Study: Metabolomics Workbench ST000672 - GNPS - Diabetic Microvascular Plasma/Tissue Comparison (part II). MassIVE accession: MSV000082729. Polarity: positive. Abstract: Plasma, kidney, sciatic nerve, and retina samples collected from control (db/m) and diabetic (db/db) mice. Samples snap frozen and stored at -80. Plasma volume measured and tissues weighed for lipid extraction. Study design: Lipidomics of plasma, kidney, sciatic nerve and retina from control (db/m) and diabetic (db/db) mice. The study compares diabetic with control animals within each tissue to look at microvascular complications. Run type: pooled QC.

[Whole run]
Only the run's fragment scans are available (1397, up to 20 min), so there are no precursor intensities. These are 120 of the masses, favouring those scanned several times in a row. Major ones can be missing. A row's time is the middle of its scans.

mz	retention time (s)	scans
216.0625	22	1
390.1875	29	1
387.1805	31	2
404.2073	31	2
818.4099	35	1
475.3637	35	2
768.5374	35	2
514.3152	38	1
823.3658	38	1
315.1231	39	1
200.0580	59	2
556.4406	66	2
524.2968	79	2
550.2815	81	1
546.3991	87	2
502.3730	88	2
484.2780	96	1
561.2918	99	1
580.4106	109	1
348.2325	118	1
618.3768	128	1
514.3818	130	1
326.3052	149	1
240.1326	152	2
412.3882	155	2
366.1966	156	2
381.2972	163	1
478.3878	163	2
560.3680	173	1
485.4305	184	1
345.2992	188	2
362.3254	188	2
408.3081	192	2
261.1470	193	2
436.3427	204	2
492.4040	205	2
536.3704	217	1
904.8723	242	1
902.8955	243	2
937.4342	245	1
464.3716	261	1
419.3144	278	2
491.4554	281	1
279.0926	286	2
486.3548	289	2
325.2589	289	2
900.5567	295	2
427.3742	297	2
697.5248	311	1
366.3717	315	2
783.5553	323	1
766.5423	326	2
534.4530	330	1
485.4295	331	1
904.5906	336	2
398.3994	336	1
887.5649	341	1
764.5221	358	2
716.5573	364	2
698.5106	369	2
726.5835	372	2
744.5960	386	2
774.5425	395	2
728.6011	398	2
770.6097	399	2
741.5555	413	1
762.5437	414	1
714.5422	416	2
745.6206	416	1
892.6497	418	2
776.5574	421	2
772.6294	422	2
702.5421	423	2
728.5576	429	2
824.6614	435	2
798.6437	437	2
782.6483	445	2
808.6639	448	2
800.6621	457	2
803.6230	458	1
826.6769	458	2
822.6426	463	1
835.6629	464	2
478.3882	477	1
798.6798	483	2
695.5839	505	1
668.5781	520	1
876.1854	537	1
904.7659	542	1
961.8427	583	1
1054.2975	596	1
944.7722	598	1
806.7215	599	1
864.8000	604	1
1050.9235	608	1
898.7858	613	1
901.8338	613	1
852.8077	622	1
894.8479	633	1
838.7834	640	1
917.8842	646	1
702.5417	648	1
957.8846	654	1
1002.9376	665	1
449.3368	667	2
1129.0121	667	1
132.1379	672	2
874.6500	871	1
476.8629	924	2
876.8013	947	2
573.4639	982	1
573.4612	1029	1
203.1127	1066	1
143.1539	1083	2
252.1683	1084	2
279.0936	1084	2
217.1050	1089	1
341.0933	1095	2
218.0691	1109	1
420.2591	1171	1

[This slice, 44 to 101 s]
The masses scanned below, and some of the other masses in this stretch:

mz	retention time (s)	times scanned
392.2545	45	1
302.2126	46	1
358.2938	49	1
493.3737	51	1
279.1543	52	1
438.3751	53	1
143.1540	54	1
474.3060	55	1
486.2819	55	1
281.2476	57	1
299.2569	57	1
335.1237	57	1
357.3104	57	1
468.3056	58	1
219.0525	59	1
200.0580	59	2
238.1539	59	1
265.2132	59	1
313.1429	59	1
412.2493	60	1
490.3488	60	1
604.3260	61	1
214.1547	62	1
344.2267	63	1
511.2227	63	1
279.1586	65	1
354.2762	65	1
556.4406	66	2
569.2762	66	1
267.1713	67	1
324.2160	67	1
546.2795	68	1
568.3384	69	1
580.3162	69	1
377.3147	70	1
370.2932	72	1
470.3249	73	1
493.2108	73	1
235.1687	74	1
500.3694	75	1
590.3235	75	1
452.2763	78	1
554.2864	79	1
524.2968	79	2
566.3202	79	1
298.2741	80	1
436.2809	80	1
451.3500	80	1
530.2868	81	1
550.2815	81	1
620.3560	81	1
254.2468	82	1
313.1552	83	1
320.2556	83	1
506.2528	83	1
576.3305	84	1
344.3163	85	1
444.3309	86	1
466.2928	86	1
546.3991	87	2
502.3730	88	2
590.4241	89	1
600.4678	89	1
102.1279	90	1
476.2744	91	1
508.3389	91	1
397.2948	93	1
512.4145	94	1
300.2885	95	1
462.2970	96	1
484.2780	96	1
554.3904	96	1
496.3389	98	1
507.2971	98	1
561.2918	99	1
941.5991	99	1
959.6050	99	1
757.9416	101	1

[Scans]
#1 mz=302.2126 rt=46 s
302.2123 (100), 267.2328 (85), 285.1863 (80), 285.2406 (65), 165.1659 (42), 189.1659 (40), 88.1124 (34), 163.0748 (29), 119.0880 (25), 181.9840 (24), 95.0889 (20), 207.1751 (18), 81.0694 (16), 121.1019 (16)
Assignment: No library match. Formula: undetermined. Precursor loses NH3 to 285.1863. By mass alone: 121.1019 C9H13+, 88.1124 C5H14N+, 81.0694 C6H9+.

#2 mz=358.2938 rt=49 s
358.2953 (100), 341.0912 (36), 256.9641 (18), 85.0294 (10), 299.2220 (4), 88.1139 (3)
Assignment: Ion formula C20H40NO4+; adduct and structure open.

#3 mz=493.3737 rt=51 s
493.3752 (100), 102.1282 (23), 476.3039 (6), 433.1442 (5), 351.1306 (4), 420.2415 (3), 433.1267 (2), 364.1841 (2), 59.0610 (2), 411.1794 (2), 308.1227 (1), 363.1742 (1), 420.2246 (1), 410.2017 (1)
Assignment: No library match. Formula: undetermined. By mass alone: 102.1282 C6H16N+, 59.0610 C2H7N2+.

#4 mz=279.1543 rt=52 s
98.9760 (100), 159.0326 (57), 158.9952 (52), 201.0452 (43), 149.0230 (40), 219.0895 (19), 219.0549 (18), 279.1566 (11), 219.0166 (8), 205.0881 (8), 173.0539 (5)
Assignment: Probably not a sample metabolite as such: calcium adduct ion, CaC10H27N2O4+.

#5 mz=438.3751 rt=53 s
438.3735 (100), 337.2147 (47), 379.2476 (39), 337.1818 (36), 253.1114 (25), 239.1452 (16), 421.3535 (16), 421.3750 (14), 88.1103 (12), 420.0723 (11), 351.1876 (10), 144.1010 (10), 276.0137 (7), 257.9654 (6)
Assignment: Tentative composition C23H52NO6+. This spectrum alone may not be enough to confirm it.

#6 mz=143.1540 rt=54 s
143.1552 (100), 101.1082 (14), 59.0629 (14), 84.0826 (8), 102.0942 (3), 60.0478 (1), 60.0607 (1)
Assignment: Ion C8H19N2+, likely [M+H]+ of C8H18N2; structure open.

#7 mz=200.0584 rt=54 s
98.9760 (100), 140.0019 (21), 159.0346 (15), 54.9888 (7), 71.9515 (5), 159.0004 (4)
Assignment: Probably not a sample metabolite as such: calcium adduct ion, CaC7H14NO3+.

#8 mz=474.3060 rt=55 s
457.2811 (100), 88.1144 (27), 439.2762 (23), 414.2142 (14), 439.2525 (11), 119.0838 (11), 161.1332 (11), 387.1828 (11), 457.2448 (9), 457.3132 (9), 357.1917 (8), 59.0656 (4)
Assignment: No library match. Formula: undetermined. Precursor loses NH3 to 457.2811. By mass alone: 161.1332 C12H17+.

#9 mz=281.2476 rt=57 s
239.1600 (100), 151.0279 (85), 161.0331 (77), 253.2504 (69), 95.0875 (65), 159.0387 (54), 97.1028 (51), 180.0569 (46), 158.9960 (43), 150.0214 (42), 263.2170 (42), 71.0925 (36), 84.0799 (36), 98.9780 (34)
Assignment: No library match. Formula: undetermined.

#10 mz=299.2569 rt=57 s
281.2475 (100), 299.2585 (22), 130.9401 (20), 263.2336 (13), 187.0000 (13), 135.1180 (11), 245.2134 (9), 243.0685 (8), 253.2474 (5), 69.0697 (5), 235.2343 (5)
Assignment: Ion C18H35O3+, likely [M+H]+ of C18H34O3; structure open. A better scan would help confirm this.
Annotated peaks: 69.0697: C5H9+ | 135.1180: C10H15+ | 281.2475: C18H33O2+ (H2O lost) | 299.2585: C18H35O3+ precursor
Structure candidates, most likely first: FA 18:1+1O, CCCCCCCCC1OC1CCCCCCCC(=O)O as [M+H]+ (0.31) | 10-Oxooctadecanoic acid, CCCCCCCCC(=O)CCCCCCCCC(=O)O as [M+H]+ (0.05) | 9-Oxooctadecanoic acid, CCCCCCCCCC(=O)CCCCCCCC(=O)O as [M+H]+ (0.03) | 9,10-Dihydroxystearic acid, CCCCCCCCC(O)C(O)CCCCCCCC(=O)O as [M+H-H2O]+ (0.03) | something else (0.58)

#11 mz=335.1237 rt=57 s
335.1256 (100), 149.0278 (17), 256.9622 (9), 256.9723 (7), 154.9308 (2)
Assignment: Tentative composition C19H20NaO4+. Another ion of the same compound would help confirm this.

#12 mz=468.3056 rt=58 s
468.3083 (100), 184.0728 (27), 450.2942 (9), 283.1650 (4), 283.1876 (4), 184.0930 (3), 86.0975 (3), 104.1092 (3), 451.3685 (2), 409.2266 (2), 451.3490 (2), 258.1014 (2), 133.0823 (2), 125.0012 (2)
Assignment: Ion formula C22H47NO7P+; adduct and structure open. Class: Glycerophospholipids. A better scan would help confirm this.
Annotated peaks: 86.0975: C5H12N+ | 184.0728: C5H15NO4P+ | 283.1650: C12H28O5P+ | 468.3083: C22H47NO7P+ precursor

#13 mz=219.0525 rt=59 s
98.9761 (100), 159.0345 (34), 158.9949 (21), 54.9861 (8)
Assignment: Likely metal adduct ion.

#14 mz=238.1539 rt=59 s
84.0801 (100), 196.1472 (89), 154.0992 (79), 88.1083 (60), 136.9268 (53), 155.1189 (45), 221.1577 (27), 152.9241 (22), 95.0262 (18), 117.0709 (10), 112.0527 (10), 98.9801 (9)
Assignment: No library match. Candidate ion formulas, none certain: C12H20N3O2+ 0.35. By mass alone: 155.1189 C8H15N2O+, 84.0801 C5H10N+. Possible markers: 84.0801 (lysine or pipecolate immonium).

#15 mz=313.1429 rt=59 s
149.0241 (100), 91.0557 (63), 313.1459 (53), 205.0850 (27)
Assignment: Likely Benzyl butyl phthalate, CCCCOC(=O)c1ccccc1C(=O)OCc1ccccc1 or a close isomer (C19H20O4, [M+H]+).
Annotated peaks: 149.0241: C8H5O3+ | 205.0850: C12H13O3+ | 313.1459: C19H21O4+ precursor
Structure candidates for C19H20O4 [M+H]+, most likely first: Benzyl butyl phthalate, CCCCOC(=O)c1ccccc1C(=O)OCc1ccccc1 (0.45) | something else (0.55)

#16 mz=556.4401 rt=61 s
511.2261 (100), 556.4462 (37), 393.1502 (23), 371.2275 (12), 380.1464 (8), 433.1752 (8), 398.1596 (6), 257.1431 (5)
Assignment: Tentative composition C28H62NO9+. Some main peaks are unassigned, so the spectrum may be mixed.

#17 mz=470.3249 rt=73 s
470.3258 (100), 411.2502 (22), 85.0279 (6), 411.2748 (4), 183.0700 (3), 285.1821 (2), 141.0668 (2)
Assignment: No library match. Formula: undetermined. Precursor loses C3H9N to 411.2502. By mass alone: 85.0279 C4H5O2+.

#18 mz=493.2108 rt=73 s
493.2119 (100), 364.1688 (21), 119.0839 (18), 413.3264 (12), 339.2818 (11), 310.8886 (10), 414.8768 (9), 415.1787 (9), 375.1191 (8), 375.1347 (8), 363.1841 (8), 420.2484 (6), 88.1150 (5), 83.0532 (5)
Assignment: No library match. Formula: undetermined. Precursor loses C5H7NO3 to 364.1688.

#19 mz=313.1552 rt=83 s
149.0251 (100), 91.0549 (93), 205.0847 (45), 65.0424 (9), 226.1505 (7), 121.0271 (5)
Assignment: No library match. Candidate ion formulas, none certain: C18H21N2O3+ 0.30. By mass alone: 91.0549 C7H7+. Possible markers: 91.0549 (benzyl or tropylium).

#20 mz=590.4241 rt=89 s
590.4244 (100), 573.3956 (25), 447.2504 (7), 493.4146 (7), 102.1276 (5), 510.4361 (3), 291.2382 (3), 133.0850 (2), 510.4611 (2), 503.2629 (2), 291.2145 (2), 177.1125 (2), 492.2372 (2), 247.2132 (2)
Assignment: Ion formula C31H60NO9+; adduct and structure open. A better scan would help confirm this.
Annotated peaks: 291.2145: C15H31O5+ | 493.4146: C30H55NO4+• | 573.3956: C31H57O9+ (NH3 lost) | 590.4244: C31H60NO9+ precursor

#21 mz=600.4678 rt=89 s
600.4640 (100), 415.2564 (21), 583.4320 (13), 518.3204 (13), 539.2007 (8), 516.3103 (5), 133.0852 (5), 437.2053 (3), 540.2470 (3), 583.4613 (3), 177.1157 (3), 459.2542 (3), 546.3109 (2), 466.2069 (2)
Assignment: [M+NH4]+ of C30H62O10; a weak lead is Polidocanol, CCCCCCCCCCCCOCCOCCOCCOCCOCCOCCOCCOCCOCCO or something close to it.

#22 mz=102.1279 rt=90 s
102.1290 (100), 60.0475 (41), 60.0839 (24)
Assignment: Tentative composition C6H16N+.

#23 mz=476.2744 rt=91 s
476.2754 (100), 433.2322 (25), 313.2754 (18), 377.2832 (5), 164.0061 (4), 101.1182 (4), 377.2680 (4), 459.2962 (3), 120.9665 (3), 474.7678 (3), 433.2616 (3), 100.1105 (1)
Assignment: Likely the lipid LPE 16:0 (C21H44NO7P, [M+Na]+).
Annotated peaks: 313.2754: C19H37O3+ | 377.2832: C20H42O4P+ (CH2NNaO3 lost) | 433.2322: C19H39NaO7P+ (C2H5N lost) | 476.2754: C21H44NNaO7P+ precursor

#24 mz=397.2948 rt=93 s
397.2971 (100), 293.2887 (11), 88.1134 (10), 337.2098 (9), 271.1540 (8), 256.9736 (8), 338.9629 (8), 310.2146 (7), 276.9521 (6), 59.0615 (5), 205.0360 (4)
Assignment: Ion formula C23H41O5+; adduct and structure open. Another ion of the same compound would help confirm this.

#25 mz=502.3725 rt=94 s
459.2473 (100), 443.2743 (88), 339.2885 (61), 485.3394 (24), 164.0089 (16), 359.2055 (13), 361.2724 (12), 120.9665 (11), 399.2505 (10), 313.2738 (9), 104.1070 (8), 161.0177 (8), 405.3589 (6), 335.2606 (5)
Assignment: Tentative composition C27H52NO7+. A better scan would help confirm this.

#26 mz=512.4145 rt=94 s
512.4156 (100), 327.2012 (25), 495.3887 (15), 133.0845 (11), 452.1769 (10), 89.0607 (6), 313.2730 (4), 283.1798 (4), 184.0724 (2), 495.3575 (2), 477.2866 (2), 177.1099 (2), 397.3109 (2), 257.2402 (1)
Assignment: Tentative composition C26H58NO8+. A better scan would help confirm this.
Annotated peaks: 89.0607: C4H9O2+ | 327.2012: C14H31O8+ | 495.3887: C26H55O8+ (NH3 lost) | 512.4156: C26H58NO8+ precursor
Structure candidates for C26H54O8 [M+NH4]+, most likely first: Dodecylheptaglycol, CCCCCCCCCCCCOCCOCCOCCOCCOCCOCCOCCO (0.41) | something else (0.59)

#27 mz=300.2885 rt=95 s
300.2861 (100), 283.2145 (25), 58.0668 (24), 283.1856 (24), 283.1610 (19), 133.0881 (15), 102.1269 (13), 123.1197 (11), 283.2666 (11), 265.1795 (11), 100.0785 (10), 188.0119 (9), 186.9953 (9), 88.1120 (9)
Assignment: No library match. Formula: undetermined. By mass alone: 102.1269 C6H16N+, 88.1120 C5H14N+.

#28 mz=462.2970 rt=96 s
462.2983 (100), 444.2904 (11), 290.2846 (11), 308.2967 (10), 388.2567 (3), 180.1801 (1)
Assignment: A weak lead: LPE O-18:3, C23H44NO6P, [M+H]+. Another ion of the same compound would help confirm this.
Annotated peaks: 290.2846: C20H36N+ | 308.2967: C20H38NO+ | 444.2904: C23H43NO5P+ (H2O lost) | 462.2983: C23H45NO6P+ precursor

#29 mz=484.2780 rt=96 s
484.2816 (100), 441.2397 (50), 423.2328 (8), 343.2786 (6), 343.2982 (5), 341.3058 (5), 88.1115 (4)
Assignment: Comes out with scan 28, and together they fit one molecule, C23H44NO6P, as [M+H]+ there and [M+Na]+ here. Likely the lipid LPE O-18:3 (C23H44NO6P, [M+Na]+).
Annotated peaks: 88.1115: C5H14N+ | 341.3058: C21H41O3+ | 343.2982: C22H40NaO+ | 441.2397: C21H39NaO6P+ (C2H5N lost) | 484.2816: C23H44NNaO6P+ precursor

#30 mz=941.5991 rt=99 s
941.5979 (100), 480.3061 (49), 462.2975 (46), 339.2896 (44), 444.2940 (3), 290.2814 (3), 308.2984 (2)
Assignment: Tentative composition C46H91N2O13P2+. Another ion of the same compound would help confirm this.
Annotated peaks: 339.2896: C21H39O3+ | 941.5979: C46H91N2O13P2+ precursor

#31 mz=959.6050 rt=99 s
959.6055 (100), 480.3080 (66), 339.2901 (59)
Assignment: Tentative composition C46H93N2O14P2+.

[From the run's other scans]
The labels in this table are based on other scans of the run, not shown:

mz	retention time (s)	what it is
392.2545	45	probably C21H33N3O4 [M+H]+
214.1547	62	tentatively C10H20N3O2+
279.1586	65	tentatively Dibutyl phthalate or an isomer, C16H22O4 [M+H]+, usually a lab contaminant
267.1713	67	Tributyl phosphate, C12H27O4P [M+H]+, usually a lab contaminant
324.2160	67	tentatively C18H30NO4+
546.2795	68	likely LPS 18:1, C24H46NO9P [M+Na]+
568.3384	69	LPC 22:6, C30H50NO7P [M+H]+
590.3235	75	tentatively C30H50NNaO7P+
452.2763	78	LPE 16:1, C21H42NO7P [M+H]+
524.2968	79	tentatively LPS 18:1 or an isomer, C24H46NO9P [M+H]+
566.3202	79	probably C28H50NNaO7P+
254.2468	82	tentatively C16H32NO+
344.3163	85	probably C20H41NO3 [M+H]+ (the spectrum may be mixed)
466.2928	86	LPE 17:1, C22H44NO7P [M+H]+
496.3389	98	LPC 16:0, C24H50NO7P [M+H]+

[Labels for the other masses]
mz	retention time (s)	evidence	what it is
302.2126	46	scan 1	no label
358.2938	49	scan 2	probably C20H40NO4+
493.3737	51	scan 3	no label
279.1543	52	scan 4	probably a calcium adduct ion
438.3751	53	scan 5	tentatively C23H52NO6+
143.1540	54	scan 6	probably C8H18N2 [M+H]+
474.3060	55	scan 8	no label
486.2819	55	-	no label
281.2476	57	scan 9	no label
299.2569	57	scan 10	probably C18H34O3 [M+H]+
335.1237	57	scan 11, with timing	probably [M+Na]+ of the molecule that gives 313.1429 (likely Benzyl butyl phthalate or an isomer), usually a lab contaminant
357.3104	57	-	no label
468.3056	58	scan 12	probably C22H47NO7P+
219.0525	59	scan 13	probably a metal adduct ion
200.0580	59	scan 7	probably a calcium adduct ion
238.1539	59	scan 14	no label
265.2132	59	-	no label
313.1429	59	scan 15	likely Benzyl butyl phthalate or an isomer, C19H20O4 [M+H]+, usually a lab contaminant
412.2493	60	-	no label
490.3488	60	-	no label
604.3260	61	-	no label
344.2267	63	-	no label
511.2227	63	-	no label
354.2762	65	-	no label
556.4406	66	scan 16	tentatively C28H62NO9+ (the spectrum may be mixed)
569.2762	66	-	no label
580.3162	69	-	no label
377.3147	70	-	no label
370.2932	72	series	likely a PEG-type polymer or detergent, in a series 44.026 Da apart in neutral mass
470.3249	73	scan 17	no label
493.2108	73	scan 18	no label
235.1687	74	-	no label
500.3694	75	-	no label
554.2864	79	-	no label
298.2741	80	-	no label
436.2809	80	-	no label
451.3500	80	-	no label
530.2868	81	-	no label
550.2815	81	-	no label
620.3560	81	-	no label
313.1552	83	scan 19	no label
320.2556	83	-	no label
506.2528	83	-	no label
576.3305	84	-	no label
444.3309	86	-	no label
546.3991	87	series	likely a PEG-type polymer or detergent, in a series 44.026 Da apart in neutral mass
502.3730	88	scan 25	tentatively C27H52NO7+, in a PEG-type series, so probably a contaminant
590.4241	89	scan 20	probably C31H60NO9+, in a PEG-type series, so probably a contaminant
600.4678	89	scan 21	tentatively Polidocanol or an isomer, C30H62O10 [M+NH4]+, usually a lab contaminant
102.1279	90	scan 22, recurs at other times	tentatively C6H16N+ (perhaps background, or a peak's tail)
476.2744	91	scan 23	likely LPE 16:0, C21H44NO7P [M+Na]+
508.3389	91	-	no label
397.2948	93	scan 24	probably C23H41O5+
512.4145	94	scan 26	tentatively C26H58NO8+
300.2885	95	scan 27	no label
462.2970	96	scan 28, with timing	probably [M+H]+ of the molecule that gives 484.2780 (likely LPE O-18:3)
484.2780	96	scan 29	likely LPE O-18:3, C23H44NO6P [M+Na]+
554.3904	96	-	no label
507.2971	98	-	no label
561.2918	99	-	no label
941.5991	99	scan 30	tentatively C46H91N2O13P2+
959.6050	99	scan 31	tentatively C46H93N2O14P2+
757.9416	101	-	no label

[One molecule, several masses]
- At 59 s, 2 masses probably come from one molecule, likely Benzyl butyl phthalate or an isomer (C19H20O4), usually a lab contaminant: 313.1429 [M+H]+ and 335.1237 [M+Na]+.
- At 96 s, 2 masses probably come from one molecule, likely LPE O-18:3 (C23H44NO6P): 484.2780 [M+Na]+ and 462.2970 [M+H]+.